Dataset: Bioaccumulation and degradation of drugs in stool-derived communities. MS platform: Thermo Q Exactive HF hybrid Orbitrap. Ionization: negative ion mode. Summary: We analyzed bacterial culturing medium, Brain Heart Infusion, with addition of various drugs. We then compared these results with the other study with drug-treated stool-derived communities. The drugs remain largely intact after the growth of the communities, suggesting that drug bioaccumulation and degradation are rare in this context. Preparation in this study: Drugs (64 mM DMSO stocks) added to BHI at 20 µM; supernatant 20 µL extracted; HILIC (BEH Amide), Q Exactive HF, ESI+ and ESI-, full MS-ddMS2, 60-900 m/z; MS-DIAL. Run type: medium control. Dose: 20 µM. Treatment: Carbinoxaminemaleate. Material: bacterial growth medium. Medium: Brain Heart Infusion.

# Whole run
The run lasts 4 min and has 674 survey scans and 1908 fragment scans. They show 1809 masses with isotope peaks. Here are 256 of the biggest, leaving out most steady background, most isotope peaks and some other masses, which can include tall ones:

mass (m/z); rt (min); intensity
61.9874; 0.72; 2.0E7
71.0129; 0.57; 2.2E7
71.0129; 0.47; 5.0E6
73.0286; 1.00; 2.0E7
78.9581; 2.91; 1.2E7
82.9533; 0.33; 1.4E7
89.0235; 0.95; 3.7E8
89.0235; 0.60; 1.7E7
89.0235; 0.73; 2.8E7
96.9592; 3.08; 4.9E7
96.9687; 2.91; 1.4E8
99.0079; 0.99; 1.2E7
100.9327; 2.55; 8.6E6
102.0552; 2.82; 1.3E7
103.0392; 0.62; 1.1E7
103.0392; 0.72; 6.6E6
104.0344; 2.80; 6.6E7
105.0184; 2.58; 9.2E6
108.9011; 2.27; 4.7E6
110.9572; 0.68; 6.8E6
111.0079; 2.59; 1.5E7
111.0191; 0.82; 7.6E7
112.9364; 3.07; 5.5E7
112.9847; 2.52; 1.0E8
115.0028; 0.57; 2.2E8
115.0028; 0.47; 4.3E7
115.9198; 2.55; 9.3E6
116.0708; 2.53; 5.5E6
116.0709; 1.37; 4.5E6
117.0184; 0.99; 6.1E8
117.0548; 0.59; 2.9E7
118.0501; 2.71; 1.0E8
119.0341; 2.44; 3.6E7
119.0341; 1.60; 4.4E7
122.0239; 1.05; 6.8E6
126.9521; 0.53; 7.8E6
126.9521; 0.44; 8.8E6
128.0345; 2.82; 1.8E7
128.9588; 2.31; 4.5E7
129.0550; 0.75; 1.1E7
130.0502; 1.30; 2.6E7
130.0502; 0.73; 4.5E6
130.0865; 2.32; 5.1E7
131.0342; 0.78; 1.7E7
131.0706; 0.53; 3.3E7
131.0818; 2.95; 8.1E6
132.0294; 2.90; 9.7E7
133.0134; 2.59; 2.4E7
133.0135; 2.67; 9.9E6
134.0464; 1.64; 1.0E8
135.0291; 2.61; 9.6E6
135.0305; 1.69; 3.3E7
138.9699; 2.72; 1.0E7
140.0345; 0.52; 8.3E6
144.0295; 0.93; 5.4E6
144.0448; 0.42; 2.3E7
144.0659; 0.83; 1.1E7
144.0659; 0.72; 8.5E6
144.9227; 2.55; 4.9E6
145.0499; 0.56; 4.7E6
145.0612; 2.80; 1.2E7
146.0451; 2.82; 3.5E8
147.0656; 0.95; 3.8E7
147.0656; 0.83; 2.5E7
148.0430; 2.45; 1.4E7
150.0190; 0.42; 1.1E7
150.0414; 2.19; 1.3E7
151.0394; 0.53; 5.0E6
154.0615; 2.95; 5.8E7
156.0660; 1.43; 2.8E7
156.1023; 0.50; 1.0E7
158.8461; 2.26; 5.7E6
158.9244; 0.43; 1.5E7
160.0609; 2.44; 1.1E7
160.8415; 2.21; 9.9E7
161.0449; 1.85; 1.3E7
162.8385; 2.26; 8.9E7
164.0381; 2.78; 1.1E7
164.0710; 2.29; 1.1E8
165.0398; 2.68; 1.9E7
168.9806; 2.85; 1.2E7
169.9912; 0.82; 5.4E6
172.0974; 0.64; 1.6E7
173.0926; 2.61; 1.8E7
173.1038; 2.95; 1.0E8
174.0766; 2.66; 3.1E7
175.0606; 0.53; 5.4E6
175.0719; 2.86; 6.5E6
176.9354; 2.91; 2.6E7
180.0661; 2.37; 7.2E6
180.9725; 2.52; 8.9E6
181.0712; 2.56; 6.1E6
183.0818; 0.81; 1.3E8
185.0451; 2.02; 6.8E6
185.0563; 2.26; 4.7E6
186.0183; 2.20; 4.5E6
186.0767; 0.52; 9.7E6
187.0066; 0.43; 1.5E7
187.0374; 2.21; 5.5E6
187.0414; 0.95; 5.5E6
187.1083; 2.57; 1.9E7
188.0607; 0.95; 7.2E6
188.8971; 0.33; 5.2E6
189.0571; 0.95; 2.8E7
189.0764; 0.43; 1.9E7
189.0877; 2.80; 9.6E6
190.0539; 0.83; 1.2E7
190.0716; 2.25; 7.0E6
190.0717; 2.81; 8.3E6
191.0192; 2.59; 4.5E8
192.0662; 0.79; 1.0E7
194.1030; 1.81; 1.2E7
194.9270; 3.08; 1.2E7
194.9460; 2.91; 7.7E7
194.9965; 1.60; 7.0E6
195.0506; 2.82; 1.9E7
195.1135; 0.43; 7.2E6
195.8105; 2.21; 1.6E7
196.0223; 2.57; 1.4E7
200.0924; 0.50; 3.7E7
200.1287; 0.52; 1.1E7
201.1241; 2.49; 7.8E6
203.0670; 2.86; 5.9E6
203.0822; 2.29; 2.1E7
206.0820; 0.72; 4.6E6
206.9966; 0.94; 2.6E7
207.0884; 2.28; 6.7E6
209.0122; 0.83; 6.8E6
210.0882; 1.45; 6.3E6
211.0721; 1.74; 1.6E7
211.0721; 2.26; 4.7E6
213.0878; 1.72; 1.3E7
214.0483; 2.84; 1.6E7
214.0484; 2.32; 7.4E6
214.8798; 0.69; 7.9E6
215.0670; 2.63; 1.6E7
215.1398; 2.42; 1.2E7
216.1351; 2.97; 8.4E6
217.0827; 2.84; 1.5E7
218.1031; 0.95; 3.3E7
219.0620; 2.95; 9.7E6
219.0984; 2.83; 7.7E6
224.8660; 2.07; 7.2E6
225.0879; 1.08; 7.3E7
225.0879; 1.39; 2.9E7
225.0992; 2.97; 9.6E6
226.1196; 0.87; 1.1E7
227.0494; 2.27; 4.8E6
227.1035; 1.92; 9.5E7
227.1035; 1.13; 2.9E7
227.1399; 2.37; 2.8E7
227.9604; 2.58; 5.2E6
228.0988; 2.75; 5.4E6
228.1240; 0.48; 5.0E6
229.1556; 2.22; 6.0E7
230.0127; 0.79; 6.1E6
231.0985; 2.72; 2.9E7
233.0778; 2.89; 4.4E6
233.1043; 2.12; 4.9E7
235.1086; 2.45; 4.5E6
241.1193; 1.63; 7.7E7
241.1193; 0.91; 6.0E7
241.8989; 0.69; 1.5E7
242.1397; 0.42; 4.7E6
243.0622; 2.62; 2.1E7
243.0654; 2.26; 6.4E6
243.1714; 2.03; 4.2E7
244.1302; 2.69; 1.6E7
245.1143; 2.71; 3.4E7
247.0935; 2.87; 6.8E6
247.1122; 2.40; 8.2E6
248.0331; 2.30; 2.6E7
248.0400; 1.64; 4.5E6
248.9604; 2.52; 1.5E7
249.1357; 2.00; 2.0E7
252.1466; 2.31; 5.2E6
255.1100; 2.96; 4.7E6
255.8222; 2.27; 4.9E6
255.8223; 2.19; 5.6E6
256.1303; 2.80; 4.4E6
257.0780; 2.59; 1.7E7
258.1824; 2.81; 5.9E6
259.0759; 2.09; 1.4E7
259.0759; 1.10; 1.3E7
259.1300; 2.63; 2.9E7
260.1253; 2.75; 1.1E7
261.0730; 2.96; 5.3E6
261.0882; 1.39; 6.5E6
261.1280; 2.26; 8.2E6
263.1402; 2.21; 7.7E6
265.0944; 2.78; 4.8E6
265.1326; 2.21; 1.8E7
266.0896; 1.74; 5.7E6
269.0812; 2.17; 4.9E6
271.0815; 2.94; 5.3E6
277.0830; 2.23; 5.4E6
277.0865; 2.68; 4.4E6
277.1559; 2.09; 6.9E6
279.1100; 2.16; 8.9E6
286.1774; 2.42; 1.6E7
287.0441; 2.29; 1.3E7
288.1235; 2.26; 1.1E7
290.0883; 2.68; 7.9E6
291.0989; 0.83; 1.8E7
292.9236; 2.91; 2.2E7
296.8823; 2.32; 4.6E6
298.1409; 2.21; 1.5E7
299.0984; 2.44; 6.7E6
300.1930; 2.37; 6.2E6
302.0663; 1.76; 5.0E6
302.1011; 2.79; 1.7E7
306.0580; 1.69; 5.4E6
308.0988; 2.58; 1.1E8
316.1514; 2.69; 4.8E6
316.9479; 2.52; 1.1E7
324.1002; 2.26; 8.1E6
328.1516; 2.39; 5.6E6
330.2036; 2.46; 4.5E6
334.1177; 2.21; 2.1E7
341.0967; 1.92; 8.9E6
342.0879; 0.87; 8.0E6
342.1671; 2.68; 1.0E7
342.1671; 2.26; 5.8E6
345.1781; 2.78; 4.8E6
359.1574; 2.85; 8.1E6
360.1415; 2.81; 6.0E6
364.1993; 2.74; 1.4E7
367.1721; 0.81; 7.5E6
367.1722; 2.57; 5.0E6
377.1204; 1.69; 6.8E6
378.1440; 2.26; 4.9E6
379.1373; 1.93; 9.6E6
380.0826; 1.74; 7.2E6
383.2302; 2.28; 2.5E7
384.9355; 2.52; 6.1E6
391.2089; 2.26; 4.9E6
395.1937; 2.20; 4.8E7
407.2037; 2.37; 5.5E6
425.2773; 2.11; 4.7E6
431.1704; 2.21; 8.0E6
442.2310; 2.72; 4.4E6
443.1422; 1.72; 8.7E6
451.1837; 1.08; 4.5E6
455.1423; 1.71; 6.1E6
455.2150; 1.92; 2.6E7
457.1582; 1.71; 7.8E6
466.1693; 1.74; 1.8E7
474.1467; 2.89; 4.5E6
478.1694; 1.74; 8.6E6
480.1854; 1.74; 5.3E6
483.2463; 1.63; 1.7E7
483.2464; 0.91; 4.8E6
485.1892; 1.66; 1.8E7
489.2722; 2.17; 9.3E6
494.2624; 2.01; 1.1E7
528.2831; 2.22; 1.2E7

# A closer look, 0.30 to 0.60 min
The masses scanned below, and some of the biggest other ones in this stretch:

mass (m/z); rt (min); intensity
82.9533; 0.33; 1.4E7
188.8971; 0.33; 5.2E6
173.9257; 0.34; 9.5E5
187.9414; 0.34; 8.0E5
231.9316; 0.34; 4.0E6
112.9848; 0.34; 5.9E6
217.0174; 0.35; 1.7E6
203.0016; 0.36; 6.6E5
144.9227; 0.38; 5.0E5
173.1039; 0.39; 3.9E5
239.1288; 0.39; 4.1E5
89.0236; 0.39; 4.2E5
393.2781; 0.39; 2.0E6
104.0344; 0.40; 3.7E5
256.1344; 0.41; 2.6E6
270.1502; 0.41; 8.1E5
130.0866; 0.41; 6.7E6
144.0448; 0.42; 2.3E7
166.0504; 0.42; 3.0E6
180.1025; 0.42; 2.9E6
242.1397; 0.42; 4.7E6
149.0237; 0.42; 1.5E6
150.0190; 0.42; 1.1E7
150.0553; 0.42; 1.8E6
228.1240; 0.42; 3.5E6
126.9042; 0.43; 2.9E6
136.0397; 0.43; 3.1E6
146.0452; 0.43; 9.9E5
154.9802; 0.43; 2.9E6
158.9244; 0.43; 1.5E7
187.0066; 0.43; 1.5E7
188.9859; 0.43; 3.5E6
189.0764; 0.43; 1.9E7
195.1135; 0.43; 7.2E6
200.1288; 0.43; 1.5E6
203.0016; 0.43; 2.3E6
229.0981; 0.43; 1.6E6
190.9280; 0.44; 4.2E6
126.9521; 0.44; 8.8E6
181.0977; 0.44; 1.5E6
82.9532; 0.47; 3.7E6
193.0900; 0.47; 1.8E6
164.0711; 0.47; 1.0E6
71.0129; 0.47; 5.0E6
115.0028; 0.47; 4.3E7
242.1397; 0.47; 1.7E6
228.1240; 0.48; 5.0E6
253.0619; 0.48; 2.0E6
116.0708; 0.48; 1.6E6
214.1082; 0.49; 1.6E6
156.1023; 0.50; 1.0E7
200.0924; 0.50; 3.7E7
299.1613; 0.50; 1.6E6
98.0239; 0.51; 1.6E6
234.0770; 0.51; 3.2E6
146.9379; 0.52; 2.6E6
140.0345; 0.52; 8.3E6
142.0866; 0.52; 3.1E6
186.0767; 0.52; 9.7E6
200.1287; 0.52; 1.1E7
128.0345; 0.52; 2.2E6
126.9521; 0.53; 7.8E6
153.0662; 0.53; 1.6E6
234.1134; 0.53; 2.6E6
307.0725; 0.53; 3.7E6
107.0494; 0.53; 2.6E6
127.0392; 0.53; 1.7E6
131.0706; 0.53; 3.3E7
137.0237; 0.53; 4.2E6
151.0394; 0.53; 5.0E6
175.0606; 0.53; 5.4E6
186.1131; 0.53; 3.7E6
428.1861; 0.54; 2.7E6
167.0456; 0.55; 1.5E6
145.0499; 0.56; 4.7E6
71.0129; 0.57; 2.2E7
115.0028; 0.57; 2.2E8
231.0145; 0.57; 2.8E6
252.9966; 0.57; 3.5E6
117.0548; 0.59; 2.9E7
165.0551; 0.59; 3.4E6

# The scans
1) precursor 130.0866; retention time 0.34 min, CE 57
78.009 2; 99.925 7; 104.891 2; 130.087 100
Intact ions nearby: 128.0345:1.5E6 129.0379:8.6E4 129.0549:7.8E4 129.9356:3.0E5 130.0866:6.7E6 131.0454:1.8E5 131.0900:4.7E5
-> Tentative composition C6H12NO2-.

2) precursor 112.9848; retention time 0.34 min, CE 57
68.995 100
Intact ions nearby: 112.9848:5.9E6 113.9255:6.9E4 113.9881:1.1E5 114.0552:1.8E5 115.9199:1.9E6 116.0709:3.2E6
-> [M-H]- of C2HF3O2, probably Trifluoroacetic acid, O=C(O)C(F)(F)F. Class: Carboxylic acids and derivatives. This scan alone may not settle the call.
Fragment ions: 68.995 CF3- loss of CO2
Possible structures for C2HF3O2 [M-H]- (probability): Trifluoroacetic acid, O=C(O)C(F)(F)F: 0.78; not listed: 0.22

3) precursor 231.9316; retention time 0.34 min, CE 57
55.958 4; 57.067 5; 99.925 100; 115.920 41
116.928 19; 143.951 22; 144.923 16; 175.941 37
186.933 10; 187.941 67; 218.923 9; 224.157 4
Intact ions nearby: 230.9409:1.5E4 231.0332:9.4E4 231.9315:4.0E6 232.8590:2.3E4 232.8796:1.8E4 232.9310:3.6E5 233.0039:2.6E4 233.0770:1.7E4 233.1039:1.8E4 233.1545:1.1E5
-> Likely inorganic or metal-containing ion.

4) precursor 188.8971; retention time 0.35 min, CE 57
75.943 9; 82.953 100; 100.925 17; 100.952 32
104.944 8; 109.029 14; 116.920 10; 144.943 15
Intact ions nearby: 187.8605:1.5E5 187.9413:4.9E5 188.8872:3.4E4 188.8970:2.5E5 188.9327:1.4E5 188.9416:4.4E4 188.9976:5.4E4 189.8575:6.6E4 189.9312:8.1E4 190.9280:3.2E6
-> Likely inorganic or metal-containing ion. The spectrum may be mixed.

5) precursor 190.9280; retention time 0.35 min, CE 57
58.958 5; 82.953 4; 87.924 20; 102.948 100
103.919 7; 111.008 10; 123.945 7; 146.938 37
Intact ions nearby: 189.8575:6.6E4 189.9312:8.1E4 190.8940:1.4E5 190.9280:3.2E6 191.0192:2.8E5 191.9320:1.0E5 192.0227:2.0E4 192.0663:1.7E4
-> Likely inorganic or metal-containing ion.

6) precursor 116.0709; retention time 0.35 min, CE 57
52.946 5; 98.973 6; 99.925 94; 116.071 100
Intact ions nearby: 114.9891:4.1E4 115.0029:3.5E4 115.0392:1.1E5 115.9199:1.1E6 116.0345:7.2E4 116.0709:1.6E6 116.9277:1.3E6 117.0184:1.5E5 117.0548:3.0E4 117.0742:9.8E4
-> Tentative composition C5H10NO2-.

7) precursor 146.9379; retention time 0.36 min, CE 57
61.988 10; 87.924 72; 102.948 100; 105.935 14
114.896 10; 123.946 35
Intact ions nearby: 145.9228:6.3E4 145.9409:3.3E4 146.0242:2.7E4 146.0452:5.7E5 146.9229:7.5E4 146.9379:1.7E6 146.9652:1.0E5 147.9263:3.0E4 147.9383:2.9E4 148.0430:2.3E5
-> Likely inorganic or metal-containing ion.

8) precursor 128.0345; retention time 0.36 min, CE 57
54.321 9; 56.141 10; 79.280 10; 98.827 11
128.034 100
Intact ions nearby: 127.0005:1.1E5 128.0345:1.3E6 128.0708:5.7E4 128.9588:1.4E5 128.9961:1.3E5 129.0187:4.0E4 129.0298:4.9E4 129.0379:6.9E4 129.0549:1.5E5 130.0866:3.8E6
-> Composition C5H6NO3-; not identified further. This scan alone may not settle the call.

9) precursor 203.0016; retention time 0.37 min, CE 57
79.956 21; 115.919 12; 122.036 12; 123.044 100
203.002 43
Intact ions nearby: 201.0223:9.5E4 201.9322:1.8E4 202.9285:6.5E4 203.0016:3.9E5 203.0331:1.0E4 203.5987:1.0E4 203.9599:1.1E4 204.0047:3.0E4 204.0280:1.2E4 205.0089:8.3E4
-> Ion C7H7O5S-, likely [M-H]- of C7H8O5S; structure open. Class: Organic sulfuric acids and derivatives.
Fragment ions: 123.044 C7H7O2- loss of SO3; 203.002 precursor
Possible structures for C7H8O5S [M-H]- (probability): (2-hydroxy-6-methylphenyl) hydrogen sulfate, Cc1cccc(O)c1OS(=O)(=O)O: 0.09; (2-hydroxy-3-methylphenyl) hydrogen sulfate, Cc1cccc(OS(=O)(=O)O)c1O: 0.07; Cc1ccc(OS(=O)(=O)O)c(O)c1: 0.06; 2-Hydroxy-5-methylphenyl hydrogen sulfate, Cc1ccc(O)c(OS(=O)(=O)O)c1: 0.04; not listed: 0.74

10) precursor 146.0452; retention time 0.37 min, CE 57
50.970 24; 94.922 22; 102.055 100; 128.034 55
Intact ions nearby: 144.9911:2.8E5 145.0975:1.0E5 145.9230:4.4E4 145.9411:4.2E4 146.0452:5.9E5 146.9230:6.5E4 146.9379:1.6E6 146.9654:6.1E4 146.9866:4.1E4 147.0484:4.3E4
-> C5H9NO4, seen as [M-H]-; assigned to glutamic acid, NC(CCC(=O)O)C(=O)O. Class: Carboxylic acids and derivatives.
Fragment ions: 102.055 C4H8NO2- loss of CO2; 128.034 C5H6NO3- loss of H2O
Possible structures for C5H9NO4 [M-H]- (probability): glutamic acid, NC(CCC(=O)O)C(=O)O: 0.92; not listed: 0.08

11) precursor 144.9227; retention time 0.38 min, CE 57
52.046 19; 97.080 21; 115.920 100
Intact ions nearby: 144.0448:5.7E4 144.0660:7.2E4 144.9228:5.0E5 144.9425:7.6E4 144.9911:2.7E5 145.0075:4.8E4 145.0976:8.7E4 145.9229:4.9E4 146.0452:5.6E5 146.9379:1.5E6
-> Likely inorganic or metal-containing ion. This scan alone may not settle the call. The spectrum may be mixed.

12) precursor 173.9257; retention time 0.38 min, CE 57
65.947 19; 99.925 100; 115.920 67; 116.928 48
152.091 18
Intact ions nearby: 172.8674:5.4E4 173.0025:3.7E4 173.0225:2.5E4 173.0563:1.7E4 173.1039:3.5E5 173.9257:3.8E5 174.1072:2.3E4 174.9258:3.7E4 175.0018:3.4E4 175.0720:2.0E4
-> Likely metal adduct ion.

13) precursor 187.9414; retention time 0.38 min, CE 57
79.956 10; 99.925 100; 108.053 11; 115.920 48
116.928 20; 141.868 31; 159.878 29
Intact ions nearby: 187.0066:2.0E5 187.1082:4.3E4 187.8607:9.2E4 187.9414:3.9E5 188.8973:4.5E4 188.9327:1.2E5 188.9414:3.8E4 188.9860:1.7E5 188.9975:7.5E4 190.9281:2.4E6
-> Likely inorganic or metal-containing ion.

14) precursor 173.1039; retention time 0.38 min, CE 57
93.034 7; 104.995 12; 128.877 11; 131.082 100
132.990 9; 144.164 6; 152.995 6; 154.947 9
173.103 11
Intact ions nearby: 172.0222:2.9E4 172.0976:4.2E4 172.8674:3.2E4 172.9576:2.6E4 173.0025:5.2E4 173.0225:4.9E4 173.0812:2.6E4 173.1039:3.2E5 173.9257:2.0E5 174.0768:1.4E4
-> Tentatively Arginine, NC(N)=NCCCC(N)C(=O)O (C6H14N4O2, [M-H]-). Class: Carboxylic acids and derivatives.
Fragment ions: 131.082 C5H11N2O2- loss of CH2N2; 173.103 precursor
Possible structures for C6H14N4O2 [M-H]- (probability): Arginine, NC(N)=NCCCC(N)C(=O)O: 0.65; not listed: 0.35

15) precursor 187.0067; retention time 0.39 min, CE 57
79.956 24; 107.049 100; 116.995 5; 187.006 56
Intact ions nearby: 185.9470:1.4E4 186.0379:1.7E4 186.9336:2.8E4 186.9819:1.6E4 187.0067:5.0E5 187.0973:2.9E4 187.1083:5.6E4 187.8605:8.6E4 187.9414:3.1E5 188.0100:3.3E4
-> Tentatively p-Cresol sulfate, Cc1ccc(OS(=O)(=O)O)cc1 or a related isomer (C7H8O4S, [M-H]-). Class: Organic sulfuric acids and derivatives. This scan alone may not settle the call.
Fragment ions: 107.049 C7H7O- loss of SO3; 187.006 precursor
Possible structures for C7H8O4S [M-H]- (probability): p-Cresol sulfate, Cc1ccc(OS(=O)(=O)O)cc1: 0.43; (3-methylphenyl) hydrogen sulfate, Cc1cccc(OS(=O)(=O)O)c1: 0.06; o-cresol sulfate, Cc1ccccc1OS(=O)(=O)O: 0.06; not listed: 0.45

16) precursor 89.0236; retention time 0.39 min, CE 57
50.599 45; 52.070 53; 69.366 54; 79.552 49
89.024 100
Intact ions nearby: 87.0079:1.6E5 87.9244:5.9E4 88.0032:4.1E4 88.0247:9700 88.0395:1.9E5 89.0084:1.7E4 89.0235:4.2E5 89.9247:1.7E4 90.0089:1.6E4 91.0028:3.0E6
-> Composition C3H5O3-; not identified further. This scan alone may not settle the call. Some main peaks are unassigned, so the spectrum may be mixed.

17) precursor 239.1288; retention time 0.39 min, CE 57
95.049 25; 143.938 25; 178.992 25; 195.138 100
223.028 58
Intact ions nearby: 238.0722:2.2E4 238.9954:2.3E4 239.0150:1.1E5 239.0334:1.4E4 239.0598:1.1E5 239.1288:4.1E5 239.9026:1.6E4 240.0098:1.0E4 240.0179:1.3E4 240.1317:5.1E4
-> Tentative composition C13H19O4-.
Fragment ions: 95.049 C6H7O-; 195.138 C12H19O2- loss of CO2

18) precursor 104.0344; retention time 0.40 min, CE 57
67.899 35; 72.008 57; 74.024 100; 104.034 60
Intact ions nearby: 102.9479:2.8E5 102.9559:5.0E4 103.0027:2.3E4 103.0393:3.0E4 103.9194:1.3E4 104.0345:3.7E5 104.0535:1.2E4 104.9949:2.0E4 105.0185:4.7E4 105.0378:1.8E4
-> Ion C3H6NO3-, likely [M-H]- of C3H7NO3; structure open.
Fragment ions: 72.008 C2H2NO2- loss of CH4O; 74.024 C2H4NO2- loss of CH2O; 104.034 precursor
Possible structures for C3H7NO3 [M-H]- (probability): SERINE, NC(CO)C(=O)O: 0.16; 2,3-dihydroxypropanamide, NC(=O)C(O)CO: 0.03; not listed: 0.81

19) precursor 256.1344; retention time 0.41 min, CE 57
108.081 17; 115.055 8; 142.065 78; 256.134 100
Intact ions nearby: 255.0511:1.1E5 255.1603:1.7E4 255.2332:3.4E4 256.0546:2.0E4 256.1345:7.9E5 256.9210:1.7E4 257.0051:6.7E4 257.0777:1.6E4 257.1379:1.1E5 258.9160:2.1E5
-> Ion C16H18NO2-, likely [M-H]- of C16H19NO2; structure open.
Fragment ions: 108.081 C7H10N-; 115.055 C9H7-; 142.065 C10H8N-; 256.134 precursor

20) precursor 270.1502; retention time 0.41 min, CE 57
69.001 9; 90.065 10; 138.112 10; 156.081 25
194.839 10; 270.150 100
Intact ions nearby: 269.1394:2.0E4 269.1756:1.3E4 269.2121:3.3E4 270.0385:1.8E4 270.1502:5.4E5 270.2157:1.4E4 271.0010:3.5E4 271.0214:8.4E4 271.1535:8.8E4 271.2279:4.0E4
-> Tentative composition C17H20NO2-. This scan alone may not settle the call.

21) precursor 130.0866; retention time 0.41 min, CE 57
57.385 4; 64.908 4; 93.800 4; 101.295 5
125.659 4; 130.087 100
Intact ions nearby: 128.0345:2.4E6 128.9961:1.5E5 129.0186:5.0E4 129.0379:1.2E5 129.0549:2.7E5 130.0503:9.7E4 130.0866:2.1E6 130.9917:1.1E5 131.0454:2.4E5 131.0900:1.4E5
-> Tentative composition C6H12NO2-. This scan alone may not settle the call.

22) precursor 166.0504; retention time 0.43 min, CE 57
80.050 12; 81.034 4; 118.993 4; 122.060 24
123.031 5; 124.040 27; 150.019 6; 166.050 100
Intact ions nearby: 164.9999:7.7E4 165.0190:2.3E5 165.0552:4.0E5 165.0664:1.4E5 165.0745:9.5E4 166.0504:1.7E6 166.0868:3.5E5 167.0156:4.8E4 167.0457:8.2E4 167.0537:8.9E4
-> Ion C8H8NO3-, likely [M-H]- of C8H9NO3; structure open.
Fragment ions: 80.050 C5H6N- loss of C3H2O3; 81.034 C5H5O- loss of C3H3NO2; 122.060 C7H8NO- loss of CO2; 124.040 C6H6NO2- loss of C2H2O; 150.019 C7H4NO3- loss of CH4; 166.050 precursor

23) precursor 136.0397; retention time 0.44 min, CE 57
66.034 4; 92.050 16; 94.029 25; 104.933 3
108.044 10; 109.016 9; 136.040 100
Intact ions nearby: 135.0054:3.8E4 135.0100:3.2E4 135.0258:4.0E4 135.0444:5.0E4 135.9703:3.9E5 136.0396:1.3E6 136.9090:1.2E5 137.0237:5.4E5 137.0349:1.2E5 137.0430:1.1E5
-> Ion C7H6NO2-, likely [M-H]- of C7H7NO2; structure open.
Fragment ions: 66.034 C4H4N- loss of C3H2O2; 92.050 C6H6N- loss of CO2; 94.029 C5H4NO- loss of C2H2O; 108.044 C6H6NO- loss of CO; 136.040 precursor

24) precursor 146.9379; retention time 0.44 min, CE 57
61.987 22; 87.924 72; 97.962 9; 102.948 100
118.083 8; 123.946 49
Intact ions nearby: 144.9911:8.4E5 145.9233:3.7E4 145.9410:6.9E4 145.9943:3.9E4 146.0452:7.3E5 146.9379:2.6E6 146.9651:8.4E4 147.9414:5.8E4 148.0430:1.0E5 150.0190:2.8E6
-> Likely inorganic or metal-containing ion.

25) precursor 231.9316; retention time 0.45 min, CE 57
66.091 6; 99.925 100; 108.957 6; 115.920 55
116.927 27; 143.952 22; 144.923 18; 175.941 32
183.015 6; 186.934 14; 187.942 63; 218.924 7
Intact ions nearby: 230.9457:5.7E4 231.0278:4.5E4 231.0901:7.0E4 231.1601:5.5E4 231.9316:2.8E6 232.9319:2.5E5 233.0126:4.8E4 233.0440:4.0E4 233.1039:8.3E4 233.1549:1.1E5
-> Likely inorganic or metal-containing ion.

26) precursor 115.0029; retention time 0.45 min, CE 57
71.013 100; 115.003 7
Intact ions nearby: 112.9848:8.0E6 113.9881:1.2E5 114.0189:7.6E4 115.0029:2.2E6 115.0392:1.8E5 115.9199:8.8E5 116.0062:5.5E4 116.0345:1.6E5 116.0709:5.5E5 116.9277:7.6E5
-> Composition C4H3O4-; not identified further. This scan alone may not settle the call.
Fragment ions: 71.013 C3H3O2- loss of CO2; 115.003 precursor

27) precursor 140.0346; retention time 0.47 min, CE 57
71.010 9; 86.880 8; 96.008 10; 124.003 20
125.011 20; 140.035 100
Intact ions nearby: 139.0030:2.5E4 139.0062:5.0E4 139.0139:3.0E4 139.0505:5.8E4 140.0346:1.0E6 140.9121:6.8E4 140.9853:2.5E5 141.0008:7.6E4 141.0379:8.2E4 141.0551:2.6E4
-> Ion C6H6NO3-, likely [M-H]- of C6H7NO3; structure open.
Fragment ions: 96.008 C4H2NO2- loss of C2H4O; 140.035 precursor
Possible structures for C6H7NO3 [M-H]- (probability): 4,5-dihydroxy-1-methylpyridin-2-one, Cn1cc(O)c(O)cc1=O: 0.25; 3-hydroxy-3-methylpyridine-2,6-dione, CC1(O)C=CC(=O)NC1=O: 0.05; not listed: 0.70

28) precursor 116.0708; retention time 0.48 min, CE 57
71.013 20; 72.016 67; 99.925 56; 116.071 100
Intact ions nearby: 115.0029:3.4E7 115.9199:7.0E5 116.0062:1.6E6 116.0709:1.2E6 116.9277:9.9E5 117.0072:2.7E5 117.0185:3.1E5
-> Ion C5H10NO2-, likely [M-H]- of C5H11NO2; structure open. The spectrum may be mixed.

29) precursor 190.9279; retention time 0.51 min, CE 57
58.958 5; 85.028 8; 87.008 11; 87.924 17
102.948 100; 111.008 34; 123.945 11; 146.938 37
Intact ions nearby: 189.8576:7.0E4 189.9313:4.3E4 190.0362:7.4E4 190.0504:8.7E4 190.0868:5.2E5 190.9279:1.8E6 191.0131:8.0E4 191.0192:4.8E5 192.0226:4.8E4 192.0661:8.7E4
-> Likely inorganic or metal-containing ion.

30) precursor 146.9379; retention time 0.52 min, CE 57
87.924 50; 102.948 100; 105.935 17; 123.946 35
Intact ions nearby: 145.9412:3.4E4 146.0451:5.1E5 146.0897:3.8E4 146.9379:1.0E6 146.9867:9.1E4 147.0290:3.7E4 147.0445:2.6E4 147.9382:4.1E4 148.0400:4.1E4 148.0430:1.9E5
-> Reads as iron adduct ion (FeC2H3O4-).

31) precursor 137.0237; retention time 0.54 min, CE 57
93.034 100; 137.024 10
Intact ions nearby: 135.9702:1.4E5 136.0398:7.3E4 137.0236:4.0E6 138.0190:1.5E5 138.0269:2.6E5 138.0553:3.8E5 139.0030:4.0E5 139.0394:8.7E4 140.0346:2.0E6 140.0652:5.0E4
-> Ion C7H5O3-, likely [M-H]- of C7H6O3; structure open.
Fragment ions: 93.034 C6H5O- loss of CO2; 137.024 precursor
Possible structures for C7H6O3 [M-H]- (probability): Salicylic acid, O=C(O)c1ccccc1O: 0.36; 4-Hydroxybenzoic acid, O=C(O)c1ccc(O)cc1: 0.10; 3-(furan-3-yl)prop-2-enoic acid, O=C(O)C=Cc1ccoc1: 0.06; not listed: 0.48

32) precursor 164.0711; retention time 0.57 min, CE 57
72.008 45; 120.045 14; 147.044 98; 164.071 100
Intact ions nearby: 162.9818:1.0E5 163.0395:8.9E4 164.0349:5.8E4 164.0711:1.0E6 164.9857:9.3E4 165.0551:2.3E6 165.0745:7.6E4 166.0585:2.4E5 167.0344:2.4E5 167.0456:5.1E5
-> Likely Phenylalanine, NC(Cc1ccccc1)C(=O)O or a close isomer (C9H11NO2, [M-H]-). Class: Carboxylic acids and derivatives.
Fragment ions: 72.008 C2H2NO2- loss of C7H8; 120.045 C7H6NO- loss of C2H4O; 147.044 C9H7O2- loss of NH3; 164.071 precursor
Possible structures for C9H11NO2 [M-H]- (probability): Phenylalanine, NC(Cc1ccccc1)C(=O)O: 0.25; not listed: 0.75

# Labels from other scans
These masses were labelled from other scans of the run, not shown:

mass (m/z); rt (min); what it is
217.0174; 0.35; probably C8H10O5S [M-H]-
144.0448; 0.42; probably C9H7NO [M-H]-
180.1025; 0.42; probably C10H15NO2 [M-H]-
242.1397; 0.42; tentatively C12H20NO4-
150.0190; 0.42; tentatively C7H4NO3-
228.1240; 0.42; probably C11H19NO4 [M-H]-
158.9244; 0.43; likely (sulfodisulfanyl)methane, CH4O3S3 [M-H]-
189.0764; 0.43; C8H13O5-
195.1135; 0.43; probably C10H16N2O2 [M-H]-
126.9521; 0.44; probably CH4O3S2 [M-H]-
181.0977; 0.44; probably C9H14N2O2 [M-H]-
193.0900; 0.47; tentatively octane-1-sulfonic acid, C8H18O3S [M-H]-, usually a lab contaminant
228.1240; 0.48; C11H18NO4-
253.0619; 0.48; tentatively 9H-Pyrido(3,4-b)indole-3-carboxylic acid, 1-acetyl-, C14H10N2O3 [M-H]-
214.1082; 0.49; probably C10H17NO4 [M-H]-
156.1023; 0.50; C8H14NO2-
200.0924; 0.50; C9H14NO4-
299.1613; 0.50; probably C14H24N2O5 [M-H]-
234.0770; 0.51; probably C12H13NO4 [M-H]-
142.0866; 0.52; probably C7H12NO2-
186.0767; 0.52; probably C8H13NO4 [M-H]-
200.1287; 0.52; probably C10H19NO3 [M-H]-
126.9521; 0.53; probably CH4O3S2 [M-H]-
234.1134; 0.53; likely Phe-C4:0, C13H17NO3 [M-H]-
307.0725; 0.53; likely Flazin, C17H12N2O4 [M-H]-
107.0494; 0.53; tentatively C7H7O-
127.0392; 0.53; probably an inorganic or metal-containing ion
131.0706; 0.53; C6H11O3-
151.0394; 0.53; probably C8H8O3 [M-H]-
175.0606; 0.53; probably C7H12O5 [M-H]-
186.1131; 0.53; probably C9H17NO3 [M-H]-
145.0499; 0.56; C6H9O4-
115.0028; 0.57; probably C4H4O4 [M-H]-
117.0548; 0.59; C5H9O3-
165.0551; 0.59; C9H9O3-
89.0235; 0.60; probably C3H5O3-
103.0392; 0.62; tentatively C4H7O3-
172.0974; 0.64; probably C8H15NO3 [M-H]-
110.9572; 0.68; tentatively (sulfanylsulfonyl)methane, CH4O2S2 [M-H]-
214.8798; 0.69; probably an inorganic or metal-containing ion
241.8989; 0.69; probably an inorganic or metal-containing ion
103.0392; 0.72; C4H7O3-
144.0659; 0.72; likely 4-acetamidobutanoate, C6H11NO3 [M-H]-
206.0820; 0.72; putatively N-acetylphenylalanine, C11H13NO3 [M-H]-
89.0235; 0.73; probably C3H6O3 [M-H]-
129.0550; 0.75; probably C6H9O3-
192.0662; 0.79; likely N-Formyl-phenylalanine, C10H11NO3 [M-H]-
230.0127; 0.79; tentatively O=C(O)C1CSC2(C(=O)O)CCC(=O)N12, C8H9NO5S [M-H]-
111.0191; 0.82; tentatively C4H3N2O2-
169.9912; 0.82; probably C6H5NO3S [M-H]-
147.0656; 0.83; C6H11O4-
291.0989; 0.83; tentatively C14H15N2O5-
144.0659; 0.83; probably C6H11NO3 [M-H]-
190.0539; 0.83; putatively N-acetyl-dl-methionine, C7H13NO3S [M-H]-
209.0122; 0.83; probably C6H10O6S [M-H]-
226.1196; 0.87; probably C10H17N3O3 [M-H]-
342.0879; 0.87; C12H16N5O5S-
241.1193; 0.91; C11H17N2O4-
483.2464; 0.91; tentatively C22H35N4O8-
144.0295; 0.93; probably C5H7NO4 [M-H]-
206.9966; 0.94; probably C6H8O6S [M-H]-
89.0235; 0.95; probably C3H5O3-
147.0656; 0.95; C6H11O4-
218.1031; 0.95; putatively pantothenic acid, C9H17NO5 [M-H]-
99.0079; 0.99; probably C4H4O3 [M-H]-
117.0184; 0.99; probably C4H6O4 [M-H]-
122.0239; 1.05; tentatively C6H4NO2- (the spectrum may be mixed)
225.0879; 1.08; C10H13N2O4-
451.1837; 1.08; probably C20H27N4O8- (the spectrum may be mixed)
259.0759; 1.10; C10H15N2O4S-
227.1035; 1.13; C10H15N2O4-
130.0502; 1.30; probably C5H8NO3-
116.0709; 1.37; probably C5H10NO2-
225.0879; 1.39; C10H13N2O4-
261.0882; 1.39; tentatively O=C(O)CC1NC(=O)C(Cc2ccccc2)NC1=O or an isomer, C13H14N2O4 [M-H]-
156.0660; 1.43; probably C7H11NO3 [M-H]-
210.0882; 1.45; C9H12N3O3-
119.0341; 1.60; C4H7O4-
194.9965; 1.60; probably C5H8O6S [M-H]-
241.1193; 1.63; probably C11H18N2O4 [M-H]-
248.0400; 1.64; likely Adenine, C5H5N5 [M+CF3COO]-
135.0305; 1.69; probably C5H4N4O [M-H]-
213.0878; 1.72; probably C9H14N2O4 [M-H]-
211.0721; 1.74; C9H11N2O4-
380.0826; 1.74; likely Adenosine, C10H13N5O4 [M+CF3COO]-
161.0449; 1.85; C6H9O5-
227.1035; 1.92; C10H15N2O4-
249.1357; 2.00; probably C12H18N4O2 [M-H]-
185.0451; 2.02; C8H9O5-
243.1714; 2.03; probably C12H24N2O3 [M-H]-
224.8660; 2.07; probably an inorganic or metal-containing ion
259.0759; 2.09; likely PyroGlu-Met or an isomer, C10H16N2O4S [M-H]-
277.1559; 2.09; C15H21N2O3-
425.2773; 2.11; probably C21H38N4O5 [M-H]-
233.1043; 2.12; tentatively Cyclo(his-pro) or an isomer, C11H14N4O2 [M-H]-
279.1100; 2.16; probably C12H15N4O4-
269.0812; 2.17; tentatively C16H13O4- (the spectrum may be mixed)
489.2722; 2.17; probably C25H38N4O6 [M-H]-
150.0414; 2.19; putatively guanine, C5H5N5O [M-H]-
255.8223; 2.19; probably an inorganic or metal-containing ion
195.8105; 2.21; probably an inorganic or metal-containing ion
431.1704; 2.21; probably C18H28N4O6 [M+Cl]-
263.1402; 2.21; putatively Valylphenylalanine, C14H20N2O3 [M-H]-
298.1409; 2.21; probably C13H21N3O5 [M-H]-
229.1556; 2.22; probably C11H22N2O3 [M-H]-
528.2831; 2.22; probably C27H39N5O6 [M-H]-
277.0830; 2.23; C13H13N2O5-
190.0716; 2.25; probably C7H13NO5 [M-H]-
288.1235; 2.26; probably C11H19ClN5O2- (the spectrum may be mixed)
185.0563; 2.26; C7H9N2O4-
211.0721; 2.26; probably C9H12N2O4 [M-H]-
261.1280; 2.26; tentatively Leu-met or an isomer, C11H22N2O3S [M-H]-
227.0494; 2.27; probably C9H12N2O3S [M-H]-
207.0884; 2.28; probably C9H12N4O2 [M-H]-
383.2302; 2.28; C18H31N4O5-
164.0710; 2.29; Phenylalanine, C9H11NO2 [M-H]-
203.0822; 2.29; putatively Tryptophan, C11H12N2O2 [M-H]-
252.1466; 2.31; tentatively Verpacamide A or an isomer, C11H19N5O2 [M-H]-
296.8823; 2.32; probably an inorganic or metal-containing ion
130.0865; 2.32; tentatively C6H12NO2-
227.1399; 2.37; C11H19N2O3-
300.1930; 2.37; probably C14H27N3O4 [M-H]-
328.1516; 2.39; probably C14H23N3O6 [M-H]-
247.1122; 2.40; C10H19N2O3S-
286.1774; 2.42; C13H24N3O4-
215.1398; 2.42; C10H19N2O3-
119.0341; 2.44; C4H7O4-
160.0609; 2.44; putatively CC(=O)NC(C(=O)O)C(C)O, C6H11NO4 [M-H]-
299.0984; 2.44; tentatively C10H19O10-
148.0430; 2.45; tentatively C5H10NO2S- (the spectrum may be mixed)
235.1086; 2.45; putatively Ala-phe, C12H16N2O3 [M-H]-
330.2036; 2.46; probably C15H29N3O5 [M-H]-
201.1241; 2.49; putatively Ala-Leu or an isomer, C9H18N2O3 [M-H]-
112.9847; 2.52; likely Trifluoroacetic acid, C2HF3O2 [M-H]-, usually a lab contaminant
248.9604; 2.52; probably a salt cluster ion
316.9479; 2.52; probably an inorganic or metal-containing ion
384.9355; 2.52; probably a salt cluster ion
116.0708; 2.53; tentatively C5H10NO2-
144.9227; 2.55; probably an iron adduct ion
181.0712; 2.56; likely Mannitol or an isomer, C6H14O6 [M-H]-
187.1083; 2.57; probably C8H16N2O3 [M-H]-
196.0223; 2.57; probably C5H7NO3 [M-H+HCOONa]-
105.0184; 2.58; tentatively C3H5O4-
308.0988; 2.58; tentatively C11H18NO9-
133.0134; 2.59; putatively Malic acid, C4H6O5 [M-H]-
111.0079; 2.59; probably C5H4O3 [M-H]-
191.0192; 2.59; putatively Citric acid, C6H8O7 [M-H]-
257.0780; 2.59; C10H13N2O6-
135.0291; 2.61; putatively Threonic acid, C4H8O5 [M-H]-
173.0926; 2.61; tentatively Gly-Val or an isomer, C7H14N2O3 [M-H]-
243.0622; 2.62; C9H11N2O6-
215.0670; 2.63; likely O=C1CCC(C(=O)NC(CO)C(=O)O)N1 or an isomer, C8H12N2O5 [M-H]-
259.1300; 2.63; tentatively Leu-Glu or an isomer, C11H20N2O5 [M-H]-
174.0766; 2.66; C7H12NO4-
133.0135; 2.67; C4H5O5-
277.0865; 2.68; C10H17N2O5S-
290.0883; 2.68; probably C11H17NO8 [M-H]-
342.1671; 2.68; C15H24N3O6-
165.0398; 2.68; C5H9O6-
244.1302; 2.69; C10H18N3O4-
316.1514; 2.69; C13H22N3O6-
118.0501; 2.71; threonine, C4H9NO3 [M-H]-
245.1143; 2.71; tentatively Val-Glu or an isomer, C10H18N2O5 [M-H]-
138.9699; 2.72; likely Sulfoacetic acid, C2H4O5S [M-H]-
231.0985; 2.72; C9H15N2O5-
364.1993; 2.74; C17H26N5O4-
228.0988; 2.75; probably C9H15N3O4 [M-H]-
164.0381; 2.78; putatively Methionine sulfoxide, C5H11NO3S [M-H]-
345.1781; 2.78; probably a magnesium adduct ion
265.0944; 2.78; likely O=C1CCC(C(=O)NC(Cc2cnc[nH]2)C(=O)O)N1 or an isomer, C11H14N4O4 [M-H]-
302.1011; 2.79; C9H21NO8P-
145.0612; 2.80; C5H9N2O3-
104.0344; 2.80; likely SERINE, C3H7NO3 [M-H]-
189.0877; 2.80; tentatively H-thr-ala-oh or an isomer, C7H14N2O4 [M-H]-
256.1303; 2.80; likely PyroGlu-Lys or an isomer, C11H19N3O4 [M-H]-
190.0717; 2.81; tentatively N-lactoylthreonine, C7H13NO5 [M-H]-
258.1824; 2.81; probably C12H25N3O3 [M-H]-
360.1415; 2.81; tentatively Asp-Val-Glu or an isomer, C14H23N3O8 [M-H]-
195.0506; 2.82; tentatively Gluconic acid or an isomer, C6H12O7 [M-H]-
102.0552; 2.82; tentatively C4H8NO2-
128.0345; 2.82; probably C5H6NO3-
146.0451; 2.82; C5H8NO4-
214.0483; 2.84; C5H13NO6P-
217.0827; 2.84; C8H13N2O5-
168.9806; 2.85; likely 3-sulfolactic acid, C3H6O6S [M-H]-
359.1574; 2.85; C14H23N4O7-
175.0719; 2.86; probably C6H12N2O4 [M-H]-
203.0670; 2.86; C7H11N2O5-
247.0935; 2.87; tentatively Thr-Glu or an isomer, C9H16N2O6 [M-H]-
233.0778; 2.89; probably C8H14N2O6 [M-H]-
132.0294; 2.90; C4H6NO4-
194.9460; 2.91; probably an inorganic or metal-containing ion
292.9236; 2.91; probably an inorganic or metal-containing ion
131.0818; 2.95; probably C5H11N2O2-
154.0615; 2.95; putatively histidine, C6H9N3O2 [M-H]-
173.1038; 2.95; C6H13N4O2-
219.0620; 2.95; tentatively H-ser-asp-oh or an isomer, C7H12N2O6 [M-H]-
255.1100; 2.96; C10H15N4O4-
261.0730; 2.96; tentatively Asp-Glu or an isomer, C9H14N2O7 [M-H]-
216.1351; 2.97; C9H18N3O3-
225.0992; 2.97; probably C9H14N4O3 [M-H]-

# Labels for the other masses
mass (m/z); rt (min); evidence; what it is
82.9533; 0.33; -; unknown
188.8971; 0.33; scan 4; probably an inorganic or metal-containing ion
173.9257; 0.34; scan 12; probably a metal adduct ion
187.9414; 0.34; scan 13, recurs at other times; probably an inorganic or metal-containing ion (perhaps background, or a peak's tail)
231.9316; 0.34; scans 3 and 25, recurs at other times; probably an inorganic or metal-containing ion (perhaps background, or a peak's tail)
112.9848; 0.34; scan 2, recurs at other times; likely Trifluoroacetic acid, C2HF3O2 [M-H]-, usually a lab contaminant (perhaps background, or a peak's tail)
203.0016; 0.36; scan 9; probably C7H8O5S [M-H]-
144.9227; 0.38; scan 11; probably an inorganic or metal-containing ion
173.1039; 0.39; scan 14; tentatively Arginine, C6H14N4O2 [M-H]-
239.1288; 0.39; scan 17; tentatively C13H19O4-
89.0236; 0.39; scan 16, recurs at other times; probably C3H5O3- (the spectrum may be mixed) (perhaps background, or a peak's tail)
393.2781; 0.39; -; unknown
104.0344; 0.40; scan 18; probably C3H7NO3 [M-H]-
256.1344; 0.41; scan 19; probably C16H19NO2 [M-H]-
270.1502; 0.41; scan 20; tentatively C17H20NO2-
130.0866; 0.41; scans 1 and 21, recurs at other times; tentatively C6H12NO2- (perhaps background, or a peak's tail)
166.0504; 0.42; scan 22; probably C8H9NO3 [M-H]-
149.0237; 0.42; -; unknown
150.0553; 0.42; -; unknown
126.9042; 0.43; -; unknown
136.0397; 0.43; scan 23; probably C7H7NO2 [M-H]-
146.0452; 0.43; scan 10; glutamic acid, C5H9NO4 [M-H]-
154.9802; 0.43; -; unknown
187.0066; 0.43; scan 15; tentatively p-Cresol sulfate or an isomer, C7H8O4S [M-H]-
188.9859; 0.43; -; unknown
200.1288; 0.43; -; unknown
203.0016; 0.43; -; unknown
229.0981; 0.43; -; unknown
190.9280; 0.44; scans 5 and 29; probably an inorganic or metal-containing ion
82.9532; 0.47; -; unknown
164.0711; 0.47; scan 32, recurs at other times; likely Phenylalanine or an isomer, C9H11NO2 [M-H]- (perhaps background, or a peak's tail)
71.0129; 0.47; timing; probably an in-source fragment of the molecule that gives 115.0028 (C4H3O4-)
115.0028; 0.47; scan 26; probably C4H3O4-
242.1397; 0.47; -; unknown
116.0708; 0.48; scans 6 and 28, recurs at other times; probably C5H11NO2 [M-H]- (the spectrum may be mixed) (perhaps background, or a peak's tail)
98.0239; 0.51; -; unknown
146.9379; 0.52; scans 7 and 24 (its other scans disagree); probably an inorganic or metal-containing ion
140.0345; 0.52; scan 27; probably C6H7NO3 [M-H]-
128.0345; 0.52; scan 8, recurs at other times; probably C5H6NO3- (perhaps background, or a peak's tail)
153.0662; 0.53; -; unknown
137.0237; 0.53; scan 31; probably C7H6O3 [M-H]-
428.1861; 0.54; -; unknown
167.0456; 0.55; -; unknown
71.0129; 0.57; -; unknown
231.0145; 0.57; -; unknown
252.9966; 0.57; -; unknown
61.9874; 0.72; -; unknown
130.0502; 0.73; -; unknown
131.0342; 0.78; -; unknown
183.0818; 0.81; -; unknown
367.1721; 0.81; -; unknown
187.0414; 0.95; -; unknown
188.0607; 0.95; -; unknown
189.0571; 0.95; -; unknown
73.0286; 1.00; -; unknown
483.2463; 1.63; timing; probably [2M-H]- of the molecule that gives 241.1193 (C11H18N2O4)
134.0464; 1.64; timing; probably [M-H]- of the molecule that gives 248.0400 (likely Adenine)
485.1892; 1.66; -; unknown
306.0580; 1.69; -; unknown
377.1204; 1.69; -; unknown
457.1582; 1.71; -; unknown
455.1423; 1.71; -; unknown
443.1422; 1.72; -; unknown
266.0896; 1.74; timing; probably [M-H]- of the molecule that gives 380.0826 (likely Adenosine)
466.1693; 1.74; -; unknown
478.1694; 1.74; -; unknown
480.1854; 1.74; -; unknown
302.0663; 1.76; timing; probably [M+Cl]- of the molecule that gives 380.0826 (likely Adenosine)
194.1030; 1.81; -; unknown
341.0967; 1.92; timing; probably [M+CF3COO]- of the molecule that gives 227.1035 (C10H16N2O4)
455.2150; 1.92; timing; probably [2M-H]- of the molecule that gives 227.1035 (C10H16N2O4)
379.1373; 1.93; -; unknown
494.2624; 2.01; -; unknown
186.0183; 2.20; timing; probably [M+Cl]- of the molecule that gives 150.0414 (putatively guanine)
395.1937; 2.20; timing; probably [M-H]- of the molecule that gives 431.1704 (C18H28N4O6)
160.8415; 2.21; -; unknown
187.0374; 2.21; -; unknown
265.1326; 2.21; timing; probably [M+Cl]- of the molecule that gives 229.1556 (C11H22N2O3)
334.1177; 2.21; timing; probably [M+Cl]- of the molecule that gives 298.1409 (C13H21N3O5)
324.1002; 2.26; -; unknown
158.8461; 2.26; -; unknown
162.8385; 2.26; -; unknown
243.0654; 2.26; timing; probably [M+Cl]- of the molecule that gives 207.0884 (C9H12N4O2)
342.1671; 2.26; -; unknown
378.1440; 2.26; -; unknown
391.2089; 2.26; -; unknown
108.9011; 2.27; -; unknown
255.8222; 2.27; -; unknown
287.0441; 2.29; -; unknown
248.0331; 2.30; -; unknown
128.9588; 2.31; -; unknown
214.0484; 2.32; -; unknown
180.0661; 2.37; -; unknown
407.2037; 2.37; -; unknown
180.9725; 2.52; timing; probably [M-H+HCOONa]- of the molecule that gives 112.9847 (likely Trifluoroacetic acid), usually a lab contaminant
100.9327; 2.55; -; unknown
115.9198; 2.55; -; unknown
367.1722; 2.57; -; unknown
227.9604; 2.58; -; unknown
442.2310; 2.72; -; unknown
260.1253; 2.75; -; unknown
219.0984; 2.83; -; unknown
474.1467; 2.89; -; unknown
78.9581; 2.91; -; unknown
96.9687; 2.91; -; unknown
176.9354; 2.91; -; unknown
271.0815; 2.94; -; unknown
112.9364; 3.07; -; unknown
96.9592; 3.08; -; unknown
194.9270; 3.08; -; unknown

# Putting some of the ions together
- At 1.63 min, 2 masses probably come from one molecule, C11H18N2O4: 241.1193 [M-H]- and 483.2463 [2M-H]-.
- At 1.64 min, 2 masses probably come from one molecule, likely Adenine (C5H5N5): 248.0400 [M+CF3COO]- and 134.0464 [M-H]-.
- At 1.74 min, 3 masses probably come from one molecule, likely Adenosine (C10H13N5O4): 380.0826 [M+CF3COO]-, 266.0896 [M-H]- and 302.0663 [M+Cl]-.
- At 1.92 min, 3 masses probably come from one molecule, C10H16N2O4: 227.1035 [M-H]-, 341.0967 [M+CF3COO]- and 455.2150 [2M-H]-.
- At 2.19 min, 2 masses probably come from one molecule, putatively guanine (C5H5N5O): 150.0414 [M-H]- and 186.0183 [M+Cl]-.
- At 2.21 min, 2 masses probably come from one molecule, C18H28N4O6: 431.1704 [M+Cl]- and 395.1937 [M-H]-.
- At 2.21 min, 2 masses probably come from one molecule, C13H21N3O5: 298.1409 [M-H]- and 334.1177 [M+Cl]-.
- At 2.22 min, 2 masses probably come from one molecule, C11H22N2O3: 229.1556 [M-H]- and 265.1326 [M+Cl]-.
- At 2.28 min, 2 masses probably come from one molecule, C9H12N4O2: 207.0884 [M-H]- and 243.0654 [M+Cl]-.
- At 2.52 min, 2 masses probably come from one molecule, likely Trifluoroacetic acid (C2HF3O2), usually a lab contaminant: 112.9847 [M-H]- and 180.9725 [M-H+HCOONa]-.